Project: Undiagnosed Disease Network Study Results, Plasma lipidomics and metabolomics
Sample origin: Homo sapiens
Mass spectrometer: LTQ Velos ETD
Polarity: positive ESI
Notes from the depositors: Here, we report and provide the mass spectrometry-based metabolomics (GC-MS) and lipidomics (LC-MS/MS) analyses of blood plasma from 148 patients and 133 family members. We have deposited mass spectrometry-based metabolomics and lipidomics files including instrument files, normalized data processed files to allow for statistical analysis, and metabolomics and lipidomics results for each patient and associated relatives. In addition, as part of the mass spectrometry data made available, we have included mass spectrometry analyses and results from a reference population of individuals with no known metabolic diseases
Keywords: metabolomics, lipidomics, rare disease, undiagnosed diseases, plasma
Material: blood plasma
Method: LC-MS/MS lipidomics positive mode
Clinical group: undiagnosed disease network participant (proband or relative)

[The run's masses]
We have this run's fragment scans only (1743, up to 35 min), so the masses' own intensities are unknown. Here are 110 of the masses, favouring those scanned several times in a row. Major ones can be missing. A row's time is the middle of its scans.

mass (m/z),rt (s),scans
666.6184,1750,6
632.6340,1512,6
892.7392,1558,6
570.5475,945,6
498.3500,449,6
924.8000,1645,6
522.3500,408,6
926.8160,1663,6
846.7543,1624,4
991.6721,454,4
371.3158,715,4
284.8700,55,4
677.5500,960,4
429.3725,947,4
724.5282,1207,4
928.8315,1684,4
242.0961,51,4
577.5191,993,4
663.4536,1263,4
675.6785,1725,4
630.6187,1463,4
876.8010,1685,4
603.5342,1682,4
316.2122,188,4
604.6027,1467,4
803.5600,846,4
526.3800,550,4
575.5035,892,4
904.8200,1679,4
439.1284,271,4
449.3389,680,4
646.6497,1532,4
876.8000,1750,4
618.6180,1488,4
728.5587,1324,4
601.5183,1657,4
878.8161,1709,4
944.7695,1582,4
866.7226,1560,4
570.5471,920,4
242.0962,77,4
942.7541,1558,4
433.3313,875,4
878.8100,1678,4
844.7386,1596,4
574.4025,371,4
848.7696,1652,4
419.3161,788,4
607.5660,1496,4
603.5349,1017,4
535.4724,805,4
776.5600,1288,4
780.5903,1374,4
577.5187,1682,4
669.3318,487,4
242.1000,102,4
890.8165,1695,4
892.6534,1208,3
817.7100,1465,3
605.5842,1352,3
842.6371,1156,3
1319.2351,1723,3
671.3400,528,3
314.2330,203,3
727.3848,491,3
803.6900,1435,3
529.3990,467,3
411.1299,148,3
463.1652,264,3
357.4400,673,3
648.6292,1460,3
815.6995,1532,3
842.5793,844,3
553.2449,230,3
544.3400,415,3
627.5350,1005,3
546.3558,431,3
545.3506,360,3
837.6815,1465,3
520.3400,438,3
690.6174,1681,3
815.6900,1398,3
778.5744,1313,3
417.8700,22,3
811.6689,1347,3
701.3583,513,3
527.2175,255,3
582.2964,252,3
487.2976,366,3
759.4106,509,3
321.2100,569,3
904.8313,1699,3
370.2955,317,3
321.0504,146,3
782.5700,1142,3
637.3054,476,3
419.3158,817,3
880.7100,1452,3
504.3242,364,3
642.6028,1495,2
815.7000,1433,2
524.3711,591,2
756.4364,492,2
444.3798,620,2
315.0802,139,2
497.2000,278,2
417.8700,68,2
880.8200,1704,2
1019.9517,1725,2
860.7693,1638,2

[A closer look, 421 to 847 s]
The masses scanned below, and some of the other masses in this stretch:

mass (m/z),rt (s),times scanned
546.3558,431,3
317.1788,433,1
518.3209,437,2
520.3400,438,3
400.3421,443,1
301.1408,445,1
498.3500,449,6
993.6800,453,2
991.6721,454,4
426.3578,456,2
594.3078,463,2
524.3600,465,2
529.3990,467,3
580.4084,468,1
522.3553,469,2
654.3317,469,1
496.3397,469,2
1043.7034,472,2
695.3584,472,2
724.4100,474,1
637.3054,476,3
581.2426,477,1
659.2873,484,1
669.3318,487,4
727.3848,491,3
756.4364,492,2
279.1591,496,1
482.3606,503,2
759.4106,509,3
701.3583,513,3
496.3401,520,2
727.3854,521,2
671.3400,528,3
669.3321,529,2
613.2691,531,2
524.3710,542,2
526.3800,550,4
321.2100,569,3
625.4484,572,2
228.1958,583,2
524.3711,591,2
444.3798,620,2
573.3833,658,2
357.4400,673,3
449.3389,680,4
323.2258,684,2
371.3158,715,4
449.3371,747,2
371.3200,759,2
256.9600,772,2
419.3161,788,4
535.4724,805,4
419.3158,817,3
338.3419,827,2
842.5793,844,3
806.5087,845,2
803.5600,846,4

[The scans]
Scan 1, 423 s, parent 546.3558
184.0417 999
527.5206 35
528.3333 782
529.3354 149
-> Ion formula C28H53NO7P+; adduct and structure open. A better scan would help confirm this. Much of the strong signal is not assigned to this ion.

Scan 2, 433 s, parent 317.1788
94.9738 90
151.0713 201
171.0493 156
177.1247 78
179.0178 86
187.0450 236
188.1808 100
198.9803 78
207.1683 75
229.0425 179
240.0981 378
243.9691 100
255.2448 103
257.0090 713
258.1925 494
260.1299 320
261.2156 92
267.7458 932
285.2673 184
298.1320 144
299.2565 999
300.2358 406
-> No formula scored well. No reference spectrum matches.

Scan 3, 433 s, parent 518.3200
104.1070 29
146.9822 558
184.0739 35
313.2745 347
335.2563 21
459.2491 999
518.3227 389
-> A weak lead: LPC 16:0, C24H50NO7P, [M+Na]+. Estimated probability 0.64.
Peak assignments: 518.3227 C24H50NNaO7P+ (precursor) | 459.2491 C21H41NaO7P+ (C3H9N lost) | 313.2745 C19H37O3+ | 146.9822 C2H5NaO4P+

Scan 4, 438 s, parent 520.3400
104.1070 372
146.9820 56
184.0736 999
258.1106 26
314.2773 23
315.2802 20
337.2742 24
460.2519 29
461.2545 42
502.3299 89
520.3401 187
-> Likely formula C26H50NO7P ([M+H]+, ion C26H51NO7P+). Estimated probability 0.96.
Peak assignments: 520.3401 C26H51NO7P+ (precursor) | 502.3299 C26H49NO6P+ (H2O lost) | 184.0736 C5H15NO4P+ | 104.1070 C5H14NO+

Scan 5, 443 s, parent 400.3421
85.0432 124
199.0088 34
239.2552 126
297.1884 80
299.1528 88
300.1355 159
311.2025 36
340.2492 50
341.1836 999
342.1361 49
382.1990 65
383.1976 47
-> Ion formula C23H46NO4+; adduct and structure open. Much of the strong signal is not assigned to this ion.

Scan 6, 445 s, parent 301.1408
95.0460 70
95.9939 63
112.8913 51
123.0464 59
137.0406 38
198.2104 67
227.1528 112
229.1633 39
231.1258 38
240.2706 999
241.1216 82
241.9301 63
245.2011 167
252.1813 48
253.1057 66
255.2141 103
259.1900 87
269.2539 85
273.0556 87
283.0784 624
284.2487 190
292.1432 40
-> Ion formula C16H22NaO4+; adduct and structure open. Another ion of the same compound would help confirm this. Much of the strong signal is not assigned to this ion.

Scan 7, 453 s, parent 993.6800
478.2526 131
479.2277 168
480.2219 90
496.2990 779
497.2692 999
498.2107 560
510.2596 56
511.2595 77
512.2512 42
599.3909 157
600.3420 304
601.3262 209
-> Tentative composition C48H101N2O14P2+. What was isolated is the M+2 isotope of that ion. Estimated probability 0.70.

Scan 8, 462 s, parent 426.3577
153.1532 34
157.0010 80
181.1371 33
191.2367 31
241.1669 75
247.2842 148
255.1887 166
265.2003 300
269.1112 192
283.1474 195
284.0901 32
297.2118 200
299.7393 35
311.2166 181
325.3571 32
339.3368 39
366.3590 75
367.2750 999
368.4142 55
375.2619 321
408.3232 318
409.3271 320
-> Tentative composition C25H48NO4+. A better scan would help confirm this.

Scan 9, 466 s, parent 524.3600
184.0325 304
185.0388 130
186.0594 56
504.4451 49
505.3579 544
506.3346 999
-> Tentative composition C26H53NO7P+. What was isolated is the M+2 isotope of that ion.

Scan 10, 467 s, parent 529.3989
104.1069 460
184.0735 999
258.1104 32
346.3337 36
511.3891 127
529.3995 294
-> Losses from the precursor: H2O to 511.3891. Fragments with one fitting formula: 104.1069 C5H14NO+. Commonly read as 104.1069 (choline), though other structures fit. Tentative formulas, best first: C25H58N2O7P+, score 0.34. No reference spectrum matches.

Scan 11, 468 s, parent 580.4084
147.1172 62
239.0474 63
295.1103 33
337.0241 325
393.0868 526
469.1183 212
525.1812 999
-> Tentative composition C28H59N3O7P+. A better scan would help confirm this. Much of the strong signal is not assigned to this ion.

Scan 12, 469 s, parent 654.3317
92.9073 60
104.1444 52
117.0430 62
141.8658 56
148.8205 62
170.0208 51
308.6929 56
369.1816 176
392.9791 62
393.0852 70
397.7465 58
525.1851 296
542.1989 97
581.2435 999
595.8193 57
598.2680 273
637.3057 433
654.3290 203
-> Tentative composition C33H54NO8P2+. Estimated probability 0.58.
Peak assignments: 654.3290 C33H54NO8P2+ (precursor) | 637.3057 C33H51O8P2+ (NH3 lost) | 598.2680 C29H46NO8P2+ (C4H8 lost) | 581.2435 C29H43O8P2+ (C4H11N lost) | 393.0852 C15H23O8P2+ | 369.1816 C19H30O5P+ | 170.0208 C3H9NO5P+

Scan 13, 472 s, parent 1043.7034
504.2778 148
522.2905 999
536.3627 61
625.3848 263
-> Tentative composition C52H105N2O14P2+. A better scan would help confirm this. Much of the strong signal is not assigned to this ion.

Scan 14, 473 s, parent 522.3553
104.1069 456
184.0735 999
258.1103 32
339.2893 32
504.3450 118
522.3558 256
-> [M+H]+ of LPC 18:1, C26H52NO7P (rule-based lipid annotation). The chain is known only by its carbons and double bonds.
Peak assignments: 522.3558 C26H53NO7P+ (precursor) | 504.3450 C26H51NO6P+ (H2O lost) | 184.0735 C5H15NO4P+ | 104.1069 C5H14NO+

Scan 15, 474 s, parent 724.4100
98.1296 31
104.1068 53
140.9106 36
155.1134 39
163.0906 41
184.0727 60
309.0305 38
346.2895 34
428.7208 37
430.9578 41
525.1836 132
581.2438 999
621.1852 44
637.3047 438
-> Tentative formulas, best first: C34H62NO15+, score 0.50. Under C34H62NO15+: fragments: 637.3047 C29H49O15+, 581.2438 C25H41O15+, 525.1836 C21H33O15+. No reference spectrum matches.

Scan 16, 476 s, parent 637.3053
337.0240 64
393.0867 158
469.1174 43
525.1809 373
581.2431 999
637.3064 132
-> Tentative composition C33H51O8P2+. Another ion of the same compound would help confirm this. Estimated probability 0.66.
Peak assignments: 637.3064 C33H51O8P2+ (precursor) | 581.2431 C29H43O8P2+ (C4H8 lost) | 525.1809 C25H35O8P2+ | 469.1174 C21H27O8P2+ | 393.0867 C15H23O8P2+ | 337.0240 C11H15O8P2+

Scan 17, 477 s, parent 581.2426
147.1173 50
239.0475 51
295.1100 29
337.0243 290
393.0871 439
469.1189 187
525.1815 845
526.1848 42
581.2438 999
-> Losses from the precursor: C4H8 to 525.1815. Fragments with one fitting formula: 147.1173 C11H15+. No formula scored well. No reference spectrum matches.

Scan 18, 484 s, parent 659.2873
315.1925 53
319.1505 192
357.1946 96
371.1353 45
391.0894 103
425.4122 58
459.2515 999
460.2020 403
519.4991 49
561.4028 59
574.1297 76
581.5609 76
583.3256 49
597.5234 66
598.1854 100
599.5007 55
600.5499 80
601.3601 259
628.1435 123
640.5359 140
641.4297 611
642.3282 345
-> Tentative composition C33H50NaO8P2+. Another ion of the same compound would help confirm this.

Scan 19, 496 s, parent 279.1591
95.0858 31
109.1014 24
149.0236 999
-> [M+H]+ of C16H22O4; a weak lead is Dibutyl phthalate, CCCCOC(=O)c1ccccc1C(=O)OCCCC or something close to it. Estimated probability 0.52. Class: Benzene and substituted derivatives.
Peak assignments: 149.0236 C8H5O3+

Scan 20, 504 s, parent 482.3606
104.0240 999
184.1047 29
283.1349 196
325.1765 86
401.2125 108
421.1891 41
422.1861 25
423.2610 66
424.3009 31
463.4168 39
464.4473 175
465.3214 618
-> Ion formula C24H53NO6P+; adduct and structure open. A better scan would help confirm this.

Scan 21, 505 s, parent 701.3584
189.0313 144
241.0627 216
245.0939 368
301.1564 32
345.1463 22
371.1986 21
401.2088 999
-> Tentative composition C35H59O10P2+. Estimated probability 0.75.
Peak assignments: 401.2088 C20H34O6P+ | 245.0939 C11H18O4P+ | 241.0627 C11H14O4P+ | 189.0313 C7H10O4P+

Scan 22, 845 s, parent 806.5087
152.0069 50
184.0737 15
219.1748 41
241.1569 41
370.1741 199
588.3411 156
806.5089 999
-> [M+Na]+ of C48H69N3O6; a weak lead is CC(C)Cc1cc(Cn2c(=O)n(Cc3cc(CC(C)C)c(O)c(C(C)(C)C)c3)c(=O)n(Cc3cc(CC(C)C)c(O)c(C(C)(C)C)c3)c2=O)cc(C(C)(C)C)c1O or something close to it. Estimated probability 0.51.
Peak assignments: 806.5089 C48H69N3NaO6+ (precursor) | 370.1741 C18H25N3NaO4+ | 241.1569 C15H22NaO+ | 219.1748 C15H23O+ | 152.0069 C3H3N3NaO3+

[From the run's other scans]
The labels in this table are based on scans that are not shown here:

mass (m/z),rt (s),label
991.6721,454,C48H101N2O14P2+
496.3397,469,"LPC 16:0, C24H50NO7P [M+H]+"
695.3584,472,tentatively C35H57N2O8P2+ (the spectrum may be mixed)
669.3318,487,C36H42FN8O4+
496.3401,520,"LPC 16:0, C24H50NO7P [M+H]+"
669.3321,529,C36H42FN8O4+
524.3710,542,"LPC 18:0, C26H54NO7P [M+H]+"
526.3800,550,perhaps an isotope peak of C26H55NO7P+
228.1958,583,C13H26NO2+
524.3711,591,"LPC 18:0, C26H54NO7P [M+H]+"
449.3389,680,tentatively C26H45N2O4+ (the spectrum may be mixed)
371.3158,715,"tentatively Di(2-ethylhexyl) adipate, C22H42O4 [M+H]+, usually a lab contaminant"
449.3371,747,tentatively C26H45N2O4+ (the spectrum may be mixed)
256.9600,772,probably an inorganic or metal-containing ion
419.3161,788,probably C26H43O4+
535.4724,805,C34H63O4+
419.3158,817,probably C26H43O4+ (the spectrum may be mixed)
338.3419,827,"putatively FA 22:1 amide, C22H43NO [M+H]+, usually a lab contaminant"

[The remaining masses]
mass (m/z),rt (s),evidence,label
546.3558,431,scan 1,probably C28H53NO7P+ (the spectrum may be mixed)
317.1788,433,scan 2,not assigned
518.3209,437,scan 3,"tentatively LPC 16:0, C24H50NO7P [M+Na]+"
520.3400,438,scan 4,probably C26H50NO7P [M+H]+
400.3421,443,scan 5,probably C23H46NO4+ (the spectrum may be mixed)
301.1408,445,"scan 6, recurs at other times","probably C16H22NaO4+ (the spectrum may be mixed) (perhaps background, or a peak's tail)"
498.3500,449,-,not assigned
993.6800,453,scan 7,perhaps an isotope peak of C48H101N2O14P2+
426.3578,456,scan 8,tentatively C25H48NO4+
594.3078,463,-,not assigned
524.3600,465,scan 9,perhaps an isotope peak of C26H53NO7P+
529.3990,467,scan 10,not assigned
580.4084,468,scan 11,tentatively C28H59N3O7P+ (the spectrum may be mixed)
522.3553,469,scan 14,"LPC 18:1, C26H52NO7P [M+H]+"
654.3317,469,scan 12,tentatively C33H54NO8P2+
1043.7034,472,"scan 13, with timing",probably [2M+H]+ of the molecule that gives 522.3553 (LPC 18:1)
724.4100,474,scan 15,not assigned
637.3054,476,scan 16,tentatively C33H51O8P2+
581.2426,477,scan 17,not assigned
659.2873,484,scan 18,tentatively C33H50NaO8P2+
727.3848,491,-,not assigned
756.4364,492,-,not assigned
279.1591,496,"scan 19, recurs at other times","tentatively Dibutyl phthalate or an isomer, C16H22O4 [M+H]+, usually a lab contaminant (perhaps background, or a peak's tail)"
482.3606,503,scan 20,probably C24H53NO6P+
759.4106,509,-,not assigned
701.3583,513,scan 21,tentatively C35H59O10P2+
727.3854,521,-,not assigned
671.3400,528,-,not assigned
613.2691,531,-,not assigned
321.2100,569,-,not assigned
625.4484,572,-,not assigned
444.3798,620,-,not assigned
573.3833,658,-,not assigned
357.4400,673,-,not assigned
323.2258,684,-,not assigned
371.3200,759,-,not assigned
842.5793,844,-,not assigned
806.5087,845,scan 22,"tentatively CC(C)Cc1cc(Cn2c(=O)n(Cc3cc(CC(C)C)c(O)c(C(C)(C)C)c3)c(=O)n(Cc3cc(CC(C)C)c(O)c(C(C)(C)C)c3)c2=O)cc(C(C)(C)C)c1O or an isomer, C48H69N3O6 [M+Na]+, usually a lab contaminant"
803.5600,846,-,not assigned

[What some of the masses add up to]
- At 469 s, 2 masses probably come from one molecule, LPC 18:1 (C26H52NO7P): 522.3553 [M+H]+ and 1043.7034 [2M+H]+.